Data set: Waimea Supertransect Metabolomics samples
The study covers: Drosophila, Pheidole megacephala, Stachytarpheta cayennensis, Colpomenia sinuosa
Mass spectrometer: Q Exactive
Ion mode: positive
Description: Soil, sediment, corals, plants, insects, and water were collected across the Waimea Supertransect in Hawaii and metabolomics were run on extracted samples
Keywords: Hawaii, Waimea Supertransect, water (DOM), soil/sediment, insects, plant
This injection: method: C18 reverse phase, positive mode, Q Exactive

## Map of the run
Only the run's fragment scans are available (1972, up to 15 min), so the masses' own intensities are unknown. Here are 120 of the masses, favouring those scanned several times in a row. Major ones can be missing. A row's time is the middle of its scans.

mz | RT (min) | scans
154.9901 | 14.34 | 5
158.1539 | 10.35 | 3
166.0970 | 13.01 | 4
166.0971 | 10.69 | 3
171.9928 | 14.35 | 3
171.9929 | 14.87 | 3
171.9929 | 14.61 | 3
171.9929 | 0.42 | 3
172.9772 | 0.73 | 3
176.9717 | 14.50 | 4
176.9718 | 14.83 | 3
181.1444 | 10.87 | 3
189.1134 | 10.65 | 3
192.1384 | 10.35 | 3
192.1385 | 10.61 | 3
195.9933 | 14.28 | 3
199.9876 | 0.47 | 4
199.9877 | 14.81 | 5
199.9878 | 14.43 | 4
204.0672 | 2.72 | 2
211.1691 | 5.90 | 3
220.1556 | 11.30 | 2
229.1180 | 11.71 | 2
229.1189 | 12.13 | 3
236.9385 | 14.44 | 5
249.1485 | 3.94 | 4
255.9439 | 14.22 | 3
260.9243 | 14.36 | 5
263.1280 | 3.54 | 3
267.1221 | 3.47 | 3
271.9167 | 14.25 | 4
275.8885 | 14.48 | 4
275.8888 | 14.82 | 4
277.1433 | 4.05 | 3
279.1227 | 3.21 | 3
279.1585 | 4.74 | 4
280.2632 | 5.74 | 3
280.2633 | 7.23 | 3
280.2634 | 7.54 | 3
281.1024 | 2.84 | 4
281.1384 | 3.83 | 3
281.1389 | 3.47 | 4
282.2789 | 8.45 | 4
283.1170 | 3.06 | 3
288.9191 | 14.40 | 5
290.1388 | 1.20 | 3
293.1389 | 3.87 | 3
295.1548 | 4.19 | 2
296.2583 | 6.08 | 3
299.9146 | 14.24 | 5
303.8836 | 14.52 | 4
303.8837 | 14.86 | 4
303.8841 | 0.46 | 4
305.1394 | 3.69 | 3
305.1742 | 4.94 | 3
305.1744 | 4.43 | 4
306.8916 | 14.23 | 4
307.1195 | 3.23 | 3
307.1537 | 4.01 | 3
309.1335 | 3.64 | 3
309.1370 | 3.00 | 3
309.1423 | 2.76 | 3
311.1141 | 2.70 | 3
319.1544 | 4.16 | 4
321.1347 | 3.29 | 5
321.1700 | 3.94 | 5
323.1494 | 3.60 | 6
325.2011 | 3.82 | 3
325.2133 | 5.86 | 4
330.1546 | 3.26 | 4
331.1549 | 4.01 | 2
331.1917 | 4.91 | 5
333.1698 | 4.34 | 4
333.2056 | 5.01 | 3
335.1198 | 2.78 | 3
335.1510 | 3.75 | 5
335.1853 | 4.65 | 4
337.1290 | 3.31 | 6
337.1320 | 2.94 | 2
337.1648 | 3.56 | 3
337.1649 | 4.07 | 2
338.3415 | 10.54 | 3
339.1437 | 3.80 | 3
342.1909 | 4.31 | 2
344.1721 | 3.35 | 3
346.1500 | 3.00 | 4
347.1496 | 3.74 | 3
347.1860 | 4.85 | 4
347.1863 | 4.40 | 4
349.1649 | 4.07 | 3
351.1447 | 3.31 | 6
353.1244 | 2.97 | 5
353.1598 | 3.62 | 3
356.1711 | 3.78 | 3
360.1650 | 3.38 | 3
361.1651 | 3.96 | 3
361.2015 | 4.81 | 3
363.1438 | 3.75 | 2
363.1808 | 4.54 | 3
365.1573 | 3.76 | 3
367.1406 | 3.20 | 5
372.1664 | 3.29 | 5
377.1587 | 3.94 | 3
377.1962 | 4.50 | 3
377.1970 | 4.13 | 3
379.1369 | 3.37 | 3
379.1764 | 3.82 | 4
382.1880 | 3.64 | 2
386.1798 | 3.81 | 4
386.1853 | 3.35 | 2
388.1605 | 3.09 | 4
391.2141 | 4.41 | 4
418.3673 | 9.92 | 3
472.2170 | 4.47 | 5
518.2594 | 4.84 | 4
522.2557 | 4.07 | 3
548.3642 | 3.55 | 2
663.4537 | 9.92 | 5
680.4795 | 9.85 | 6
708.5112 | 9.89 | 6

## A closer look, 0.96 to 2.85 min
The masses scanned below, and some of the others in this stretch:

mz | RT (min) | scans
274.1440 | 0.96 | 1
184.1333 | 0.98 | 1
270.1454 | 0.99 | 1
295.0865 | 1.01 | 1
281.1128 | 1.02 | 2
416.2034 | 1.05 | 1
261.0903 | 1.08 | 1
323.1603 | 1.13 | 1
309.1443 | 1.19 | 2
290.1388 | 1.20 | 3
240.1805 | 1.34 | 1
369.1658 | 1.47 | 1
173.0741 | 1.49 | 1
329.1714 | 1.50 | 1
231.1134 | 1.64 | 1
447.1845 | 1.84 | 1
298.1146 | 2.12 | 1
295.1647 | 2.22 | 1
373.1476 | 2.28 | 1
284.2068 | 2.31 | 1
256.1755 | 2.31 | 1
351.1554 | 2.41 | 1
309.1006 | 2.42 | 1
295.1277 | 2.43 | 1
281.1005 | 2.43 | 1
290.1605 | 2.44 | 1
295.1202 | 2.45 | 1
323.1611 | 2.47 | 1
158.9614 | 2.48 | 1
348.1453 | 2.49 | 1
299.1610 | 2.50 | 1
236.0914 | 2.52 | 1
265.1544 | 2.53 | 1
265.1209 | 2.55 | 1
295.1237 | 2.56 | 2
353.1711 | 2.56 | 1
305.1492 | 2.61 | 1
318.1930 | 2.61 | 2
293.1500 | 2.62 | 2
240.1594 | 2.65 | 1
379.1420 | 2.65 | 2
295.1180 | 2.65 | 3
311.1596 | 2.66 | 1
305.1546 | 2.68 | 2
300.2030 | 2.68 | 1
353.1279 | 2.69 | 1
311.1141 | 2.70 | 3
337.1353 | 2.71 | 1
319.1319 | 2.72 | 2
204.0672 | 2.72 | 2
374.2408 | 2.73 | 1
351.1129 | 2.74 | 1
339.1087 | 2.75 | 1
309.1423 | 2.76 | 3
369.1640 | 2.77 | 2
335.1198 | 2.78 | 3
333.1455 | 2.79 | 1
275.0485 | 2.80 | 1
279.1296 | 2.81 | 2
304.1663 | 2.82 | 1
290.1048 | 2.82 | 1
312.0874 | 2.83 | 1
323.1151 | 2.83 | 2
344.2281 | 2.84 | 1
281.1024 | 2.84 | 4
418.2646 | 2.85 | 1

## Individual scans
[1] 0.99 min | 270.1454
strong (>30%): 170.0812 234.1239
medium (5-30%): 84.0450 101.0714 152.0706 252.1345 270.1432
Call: Candidate ion formulas, none certain: C12H20N3O4+ 0.86. If right, neutral C12H19N3O4, [M+H]+. Assuming C12H20N3O4+: peaks explained: 252.1345 C12H18N3O3+, 234.1239 C12H16N3O2+, 170.0812 C8H12NO3+, 152.0706 C8H10NO2+, 101.0714 C4H9N2O+, 84.0450 C4H6NO+.

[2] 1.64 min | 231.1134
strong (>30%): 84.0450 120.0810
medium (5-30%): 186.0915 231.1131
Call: Ion formula C13H15N2O2+; adduct and structure open. Class: Carboxylic acids and derivatives.
Peak formulas, by exact mass:
  84.0450 = C4H6NO+
  120.0810 = C8H10N+
  186.0915 = C12H12NO+ loss of CH3NO
  231.1131 = precursor
Chance of each structure for C13H16N2O3 [M+H-H2O]+:
  48% N-(2-hydroxy-2-phenylethyl)-5-oxopyrrolidine-2-carboxamide, O=C1CCC(C(=O)NCC(O)c2ccccc2)N1
  10% 4-amino-5-(2,3-dihydroindol-1-yl)-5-oxopentanoic acid, NC(CCC(=O)O)C(=O)N1CCc2ccccc21
  42% other

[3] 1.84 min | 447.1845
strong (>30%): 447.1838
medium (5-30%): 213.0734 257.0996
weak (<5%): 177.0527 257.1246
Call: Candidate ion formulas, none certain: C18H32NaO11+ 0.11.

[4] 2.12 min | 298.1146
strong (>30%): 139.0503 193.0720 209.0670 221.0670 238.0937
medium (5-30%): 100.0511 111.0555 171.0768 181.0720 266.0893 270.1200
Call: Ion formula C11H16N5O5+; adduct and structure open.
Peak formulas, by exact mass:
  100.0511 = C3H6N3O+
  111.0555 = C5H7N2O+
  139.0503 = C6H7N2O2+
  171.0768 = C7H11N2O3+
  181.0720 = C7H9N4O2+
  193.0720 = C8H9N4O2+
  209.0670 = C8H9N4O3+ loss of C3H7NO2
  221.0670 = C9H9N4O3+ loss of C2H7NO2
  238.0937 = C9H12N5O3+ loss of C2H4O2
  266.0893 = C10H12N5O4+ loss of CH4O
  270.1200 = C10H16N5O4+ loss of CO

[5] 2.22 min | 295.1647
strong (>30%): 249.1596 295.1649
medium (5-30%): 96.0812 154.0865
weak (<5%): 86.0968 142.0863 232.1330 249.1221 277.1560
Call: Ion formula C15H23N2O4+; adduct and structure open.
Peak formulas, by exact mass:
  86.0968 = C5H12N+
  96.0812 = C6H10N+
  142.0863 = C7H12NO2+
  154.0865 = C8H12NO2+
  232.1330 = C14H18NO2+ loss of CH5NO2
  249.1596 = C14H21N2O2+ loss of CH2O2
  277.1560 = C15H21N2O3+ loss of H2O
  295.1649 = precursor
Chance of each structure for C15H22N2O4 [M+H]+:
  8% NCCCCC(NC(Cc1ccccc1)C(=O)O)C(=O)O
  7% 2-(6-aminohexanoylamino)-3-(4-hydroxyphenyl)propanoic acid, NCCCCCC(=O)NC(Cc1ccc(O)cc1)C(=O)O
  6% NC(CCCCNC(Cc1ccccc1)C(=O)O)C(=O)O
  79% other

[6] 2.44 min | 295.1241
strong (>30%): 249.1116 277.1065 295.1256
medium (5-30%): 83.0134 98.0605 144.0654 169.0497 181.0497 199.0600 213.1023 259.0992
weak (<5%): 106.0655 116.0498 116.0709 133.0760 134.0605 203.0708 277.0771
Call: Fragments with one fitting formula: 133.0760 C8H9N2+, 116.0709 C5H10NO2+, 116.0498 C8H6N+, 106.0655 C7H8N+, 98.0605 C5H8NO+, 83.0134 C4H3O2+.

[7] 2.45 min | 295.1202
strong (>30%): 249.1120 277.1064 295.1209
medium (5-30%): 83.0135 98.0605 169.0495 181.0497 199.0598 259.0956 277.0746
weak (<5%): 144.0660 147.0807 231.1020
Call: Fragments with one fitting formula: 98.0605 C5H8NO+, 83.0135 C4H3O2+.

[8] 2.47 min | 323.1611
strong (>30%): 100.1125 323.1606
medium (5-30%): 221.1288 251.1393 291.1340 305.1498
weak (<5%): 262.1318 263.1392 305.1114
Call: Ion formula C16H23N2O5+; adduct and structure open.
Peak formulas, by exact mass:
  100.1125 = C6H14N+
  221.1288 = C12H17N2O2+
  251.1393 = C13H19N2O3+ loss of C3H4O2
  263.1392 = C14H19N2O3+ loss of C2H4O2
  291.1340 = C15H19N2O4+ loss of CH4O
  305.1498 = C16H21N2O4+ loss of H2O
  323.1606 = precursor

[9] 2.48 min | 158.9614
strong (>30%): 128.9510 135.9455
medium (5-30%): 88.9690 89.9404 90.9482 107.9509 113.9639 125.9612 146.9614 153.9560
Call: Reads as salt cluster ion.

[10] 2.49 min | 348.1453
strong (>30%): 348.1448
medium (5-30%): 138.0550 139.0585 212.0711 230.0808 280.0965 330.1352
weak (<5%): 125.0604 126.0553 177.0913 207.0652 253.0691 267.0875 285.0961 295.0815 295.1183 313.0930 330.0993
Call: Neutral losses: H2O to 330.1352. Fragments with one fitting formula: 125.0604 C7H9O2+.

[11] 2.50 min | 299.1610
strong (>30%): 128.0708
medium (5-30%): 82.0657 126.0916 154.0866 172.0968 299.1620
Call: Ion formula C14H23N2O5+; adduct and structure open. Class: Carboxylic acids and derivatives.
Peak formulas, by exact mass:
  82.0657 = C5H8N+
  126.0916 = C7H12NO+
  128.0708 = C6H10NO2+
  154.0866 = C8H12NO2+
  172.0968 = C8H14NO3+
  299.1620 = precursor

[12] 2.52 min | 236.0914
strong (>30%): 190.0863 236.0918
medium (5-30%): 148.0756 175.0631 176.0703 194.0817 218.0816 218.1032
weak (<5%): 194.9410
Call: Ion C12H14NO4+, likely [M+H]+ of C12H13NO4; structure open.
Peak formulas, by exact mass:
  148.0756 = C9H10NO+ loss of C3H4O3
  176.0703 = C10H10NO2+ loss of C2H4O2
  190.0863 = C11H12NO2+ loss of CH2O2
  194.0817 = C10H12NO3+ loss of C2H2O
  218.0816 = C12H12NO3+ loss of H2O
  236.0918 = precursor

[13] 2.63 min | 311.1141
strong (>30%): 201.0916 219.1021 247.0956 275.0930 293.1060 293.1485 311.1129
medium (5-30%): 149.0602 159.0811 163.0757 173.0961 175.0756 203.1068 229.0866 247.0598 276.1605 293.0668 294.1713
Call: Ion formula probably C15H19O7+. This scan alone may not settle the call.
Peak formulas, by exact mass:
  149.0602 = C9H9O2+
  159.0811 = C11H11O+
  163.0757 = C10H11O2+
  173.0961 = C12H13O+
  175.0756 = C11H11O2+
  201.0916 = C13H13O2+
  203.1068 = C13H15O2+
  219.1021 = C13H15O3+ loss of C2H4O4
  229.0866 = C14H13O3+
  247.0598 = C13H11O5+
  275.0930 = C15H15O5+ loss of 2 H2O
  311.1129 = precursor

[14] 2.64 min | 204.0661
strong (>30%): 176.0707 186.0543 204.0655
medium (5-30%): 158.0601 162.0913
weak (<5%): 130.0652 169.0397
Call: Ion C11H10NO3+, likely [M+H]+ of C11H9NO3; structure open.
Peak formulas, by exact mass:
  130.0652 = C9H8N+ loss of C2H2O3
  158.0601 = C10H8NO+ loss of CH2O2
  176.0707 = C10H10NO2+ loss of CO
  204.0655 = precursor

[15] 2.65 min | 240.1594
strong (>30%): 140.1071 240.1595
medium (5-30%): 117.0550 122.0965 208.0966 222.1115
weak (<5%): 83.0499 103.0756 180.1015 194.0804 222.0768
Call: Ion formula C13H22NO3+; adduct and structure open. Class: Tropane alkaloids.
Peak formulas, by exact mass:
  83.0499 = C5H7O+
  103.0756 = C5H11O2+
  117.0550 = C5H9O3+
  122.0965 = C8H12N+
  140.1071 = C8H14NO+
  180.1015 = C10H14NO2+ loss of C3H8O
  240.1595 = precursor

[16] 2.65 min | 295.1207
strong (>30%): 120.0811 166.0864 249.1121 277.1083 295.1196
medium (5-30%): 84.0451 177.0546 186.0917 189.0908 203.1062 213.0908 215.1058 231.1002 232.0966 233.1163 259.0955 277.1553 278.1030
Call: Fragments with one fitting formula: 120.0811 C8H10N+, 84.0451 C4H6NO+. Commonly read as 120.0811 (phenylalanine immonium), 84.0451 (glutamate or glutamine fragment), though other structures fit.

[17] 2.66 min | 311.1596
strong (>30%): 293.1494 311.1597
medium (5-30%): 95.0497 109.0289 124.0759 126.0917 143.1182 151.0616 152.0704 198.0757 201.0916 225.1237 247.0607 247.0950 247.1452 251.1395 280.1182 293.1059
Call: Ion formula probably C15H23N2O5+. Another ion of the same compound would help confirm this.
Peak formulas, by exact mass:
  95.0497 = C6H7O+
  109.0289 = C6H5O2+
  124.0759 = C7H10NO+
  126.0917 = C7H12NO+
  143.1182 = C7H15N2O+
  152.0704 = C8H10NO2+
  198.0757 = C9H12NO4+
  201.0916 = C13H13O2+
  225.1237 = C11H17N2O3+ loss of C4H6O2
  247.1452 = C14H19N2O2+ loss of CH2O2 + H2O
  251.1395 = C13H19N2O3+ loss of C2H4O2
  280.1182 = C14H18NO5+ loss of CH5N
  293.1494 = C15H21N2O4+ loss of H2O
  311.1597 = precursor

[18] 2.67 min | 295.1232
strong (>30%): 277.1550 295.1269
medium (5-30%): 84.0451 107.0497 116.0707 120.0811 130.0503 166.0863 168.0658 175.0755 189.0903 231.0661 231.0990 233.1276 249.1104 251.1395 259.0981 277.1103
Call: Fragments with one fitting formula: 120.0811 C8H10N+, 116.0707 C5H10NO2+, 107.0497 C7H7O+, 84.0451 C4H6NO+. Commonly read as 120.0811 (phenylalanine immonium), 84.0451 (glutamate or glutamine fragment), though other structures fit.

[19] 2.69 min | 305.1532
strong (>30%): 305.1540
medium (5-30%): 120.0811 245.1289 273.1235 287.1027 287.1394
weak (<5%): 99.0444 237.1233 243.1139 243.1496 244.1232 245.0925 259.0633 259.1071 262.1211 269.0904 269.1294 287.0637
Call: Fragments with one fitting formula: 120.0811 C8H10N+, 99.0444 C5H7O2+. Commonly read as 120.0811 (phenylalanine immonium), though other structures fit.

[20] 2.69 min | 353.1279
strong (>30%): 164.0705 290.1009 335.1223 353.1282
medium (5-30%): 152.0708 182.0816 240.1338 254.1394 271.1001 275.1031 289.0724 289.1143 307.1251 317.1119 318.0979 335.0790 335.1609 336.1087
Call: Reads as calcium adduct ion (CaC16H26N2O2Cl+). This scan alone may not settle the call.

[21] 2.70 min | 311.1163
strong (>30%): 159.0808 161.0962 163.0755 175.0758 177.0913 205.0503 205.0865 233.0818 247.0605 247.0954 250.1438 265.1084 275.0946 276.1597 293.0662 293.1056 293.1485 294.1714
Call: No confident match or formula.

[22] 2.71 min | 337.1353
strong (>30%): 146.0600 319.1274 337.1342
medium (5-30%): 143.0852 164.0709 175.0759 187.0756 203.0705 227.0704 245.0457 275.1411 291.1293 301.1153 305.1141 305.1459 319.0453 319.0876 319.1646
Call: Neutral losses: 2 H2O to 301.1153. Fragments with one fitting formula: 143.0852 C11H11+.

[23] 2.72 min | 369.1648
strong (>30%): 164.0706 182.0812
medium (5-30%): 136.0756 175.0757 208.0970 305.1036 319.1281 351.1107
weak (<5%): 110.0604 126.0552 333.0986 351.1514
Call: Candidate ion formulas, none certain: C17H25N2O7+ 0.61. If right, neutral C17H24N2O7, [M+H]+. Assuming C17H25N2O7+: assigned ions: 319.1281 C16H19N2O5+, 305.1036 C16H17O6+, 208.0970 C11H14NO3+, 182.0812 C9H12NO3+, 175.0757 C11H11O2+, 164.0706 C9H10NO2+, 136.0756 C8H10NO+, 126.0552 C6H8NO2+, 110.0604 C6H8NO+.

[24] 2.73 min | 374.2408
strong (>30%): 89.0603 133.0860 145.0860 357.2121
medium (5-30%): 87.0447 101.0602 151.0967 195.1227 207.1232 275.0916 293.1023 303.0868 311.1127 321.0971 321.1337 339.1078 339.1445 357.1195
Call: Ion C15H36NO9+, likely [M+NH4]+ of C15H32O9; structure open. Class: Glycerolipids.
Peak formulas, by exact mass:
  87.0447 = C4H7O2+
  89.0603 = C4H9O2+
  101.0602 = C5H9O2+
  133.0860 = C6H13O3+
  145.0860 = C7H13O3+
  151.0967 = C6H15O4+
  195.1227 = C8H19O5+
  357.2121 = C15H33O9+ loss of NH3

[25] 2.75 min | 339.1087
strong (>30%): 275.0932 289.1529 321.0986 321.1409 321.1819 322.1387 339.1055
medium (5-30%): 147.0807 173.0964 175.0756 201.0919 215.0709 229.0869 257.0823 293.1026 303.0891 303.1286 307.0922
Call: Ion formula probably C16H19O8+. This scan alone may not settle the call.
Peak formulas, by exact mass:
  147.0807 = C10H11O+
  173.0964 = C12H13O+
  175.0756 = C11H11O2+
  201.0919 = C13H13O2+
  215.0709 = C13H11O3+
  229.0869 = C14H13O3+
  257.0823 = C15H13O4+
  275.0932 = C15H15O5+ loss of CH2O2 + H2O
  293.1026 = C15H17O6+ loss of CH2O2
  321.0986 = C16H17O7+ loss of H2O
  339.1055 = precursor
Chance of each structure for C16H20O9 [M+H-H2O]+:
  20% Gentiopicroside, C=CC1C2=CCOC(=O)C2=COC1OC1OC(CO)C(O)C(O)C1O
  80% other

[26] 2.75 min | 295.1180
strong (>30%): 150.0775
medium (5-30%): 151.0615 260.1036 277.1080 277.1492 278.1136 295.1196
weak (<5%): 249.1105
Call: Ion formula C15H19O6+; adduct and structure open. This scan alone may not settle the call. Much of the strong signal is not assigned to this ion.

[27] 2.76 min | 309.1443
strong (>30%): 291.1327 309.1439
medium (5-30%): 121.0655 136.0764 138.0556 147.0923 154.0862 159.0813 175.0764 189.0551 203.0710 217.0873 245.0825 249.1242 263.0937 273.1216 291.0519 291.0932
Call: Ion formula C15H21N2O5+; adduct and structure open. This scan alone may not settle the call.
Peak formulas, by exact mass:
  121.0655 = C8H9O+
  136.0764 = C8H10NO+
  138.0556 = C7H8NO2+
  147.0923 = C9H11N2+
  154.0862 = C8H12NO2+
  159.0813 = C11H11O+
  175.0764 = C11H11O2+
  189.0551 = C11H9O3+
  203.0710 = C12H11O3+
  217.0873 = C13H13O3+ loss of C2H8N2O2
  245.0825 = C14H13O4+
  249.1242 = C13H17N2O3+ loss of C2H4O2
  263.0937 = C14H15O5+ loss of CH6N2
  309.1439 = precursor

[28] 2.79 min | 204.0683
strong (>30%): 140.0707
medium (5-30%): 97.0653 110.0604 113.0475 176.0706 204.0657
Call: Ion formula probably C11H10NO3+.

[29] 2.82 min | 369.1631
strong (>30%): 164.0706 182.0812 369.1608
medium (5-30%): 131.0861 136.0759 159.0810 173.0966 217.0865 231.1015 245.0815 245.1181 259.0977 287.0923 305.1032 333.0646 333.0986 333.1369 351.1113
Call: Fragments with one fitting formula: 131.0861 C10H11+.

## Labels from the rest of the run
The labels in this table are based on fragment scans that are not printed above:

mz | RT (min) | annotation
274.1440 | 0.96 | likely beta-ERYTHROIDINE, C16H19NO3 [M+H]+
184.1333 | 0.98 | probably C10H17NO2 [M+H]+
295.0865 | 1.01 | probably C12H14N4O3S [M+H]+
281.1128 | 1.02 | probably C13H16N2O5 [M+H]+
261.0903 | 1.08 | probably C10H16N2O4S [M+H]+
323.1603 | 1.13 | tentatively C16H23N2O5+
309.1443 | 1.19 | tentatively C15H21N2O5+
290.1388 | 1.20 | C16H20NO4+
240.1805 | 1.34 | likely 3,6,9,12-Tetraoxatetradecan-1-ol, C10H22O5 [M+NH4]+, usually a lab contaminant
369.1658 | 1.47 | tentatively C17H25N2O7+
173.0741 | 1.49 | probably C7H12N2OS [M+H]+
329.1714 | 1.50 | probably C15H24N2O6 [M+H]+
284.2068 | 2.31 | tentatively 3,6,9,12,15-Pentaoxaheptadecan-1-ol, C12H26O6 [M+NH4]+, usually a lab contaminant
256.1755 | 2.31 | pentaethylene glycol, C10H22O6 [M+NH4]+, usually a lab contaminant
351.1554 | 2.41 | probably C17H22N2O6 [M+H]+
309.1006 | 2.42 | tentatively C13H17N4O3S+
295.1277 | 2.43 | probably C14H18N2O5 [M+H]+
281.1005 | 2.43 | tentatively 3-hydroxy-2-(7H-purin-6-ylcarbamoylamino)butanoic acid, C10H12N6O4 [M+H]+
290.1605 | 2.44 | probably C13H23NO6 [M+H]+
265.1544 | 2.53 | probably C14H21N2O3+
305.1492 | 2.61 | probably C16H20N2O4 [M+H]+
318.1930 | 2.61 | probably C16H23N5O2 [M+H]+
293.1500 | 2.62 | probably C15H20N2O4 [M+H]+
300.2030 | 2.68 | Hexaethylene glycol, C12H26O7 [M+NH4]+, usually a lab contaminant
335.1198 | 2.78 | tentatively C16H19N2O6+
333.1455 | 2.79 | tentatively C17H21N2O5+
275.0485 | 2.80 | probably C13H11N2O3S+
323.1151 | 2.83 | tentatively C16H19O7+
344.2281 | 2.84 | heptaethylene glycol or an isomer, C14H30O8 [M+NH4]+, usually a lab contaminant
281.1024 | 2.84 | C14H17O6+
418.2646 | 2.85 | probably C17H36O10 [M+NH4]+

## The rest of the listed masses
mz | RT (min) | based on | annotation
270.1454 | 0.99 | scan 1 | unknown
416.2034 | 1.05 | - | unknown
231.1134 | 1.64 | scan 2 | C13H15N2O2+
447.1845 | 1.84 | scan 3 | unknown
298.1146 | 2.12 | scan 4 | C11H16N5O5+
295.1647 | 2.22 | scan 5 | C15H23N2O4+
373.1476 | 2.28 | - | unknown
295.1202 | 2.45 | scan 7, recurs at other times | unknown (perhaps background, or a peak's tail)
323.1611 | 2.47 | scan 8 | C16H23N2O5+
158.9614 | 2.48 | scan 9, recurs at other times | probably a salt cluster ion (perhaps background, or a peak's tail)
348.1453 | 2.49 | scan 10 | unknown
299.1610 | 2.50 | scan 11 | C14H23N2O5+
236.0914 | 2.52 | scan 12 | probably C12H13NO4 [M+H]+
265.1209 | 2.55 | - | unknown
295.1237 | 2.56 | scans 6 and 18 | unknown
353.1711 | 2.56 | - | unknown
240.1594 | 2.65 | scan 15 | C13H22NO3+
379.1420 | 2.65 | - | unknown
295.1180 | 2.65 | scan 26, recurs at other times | probably C15H19O6+ (the spectrum may be mixed) (perhaps background, or a peak's tail)
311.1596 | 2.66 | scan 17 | tentatively C15H23N2O5+
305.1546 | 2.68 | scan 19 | unknown
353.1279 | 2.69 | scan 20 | probably a calcium adduct ion
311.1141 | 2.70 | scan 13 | tentatively C15H19O7+
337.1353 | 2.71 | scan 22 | unknown
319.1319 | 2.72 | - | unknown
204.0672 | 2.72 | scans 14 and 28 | probably C11H9NO3 [M+H]+
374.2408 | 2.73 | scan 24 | probably C15H32O9 [M+NH4]+
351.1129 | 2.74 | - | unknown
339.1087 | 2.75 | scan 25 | tentatively C16H19O8+
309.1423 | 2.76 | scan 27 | probably C15H21N2O5+
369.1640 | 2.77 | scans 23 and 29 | unknown
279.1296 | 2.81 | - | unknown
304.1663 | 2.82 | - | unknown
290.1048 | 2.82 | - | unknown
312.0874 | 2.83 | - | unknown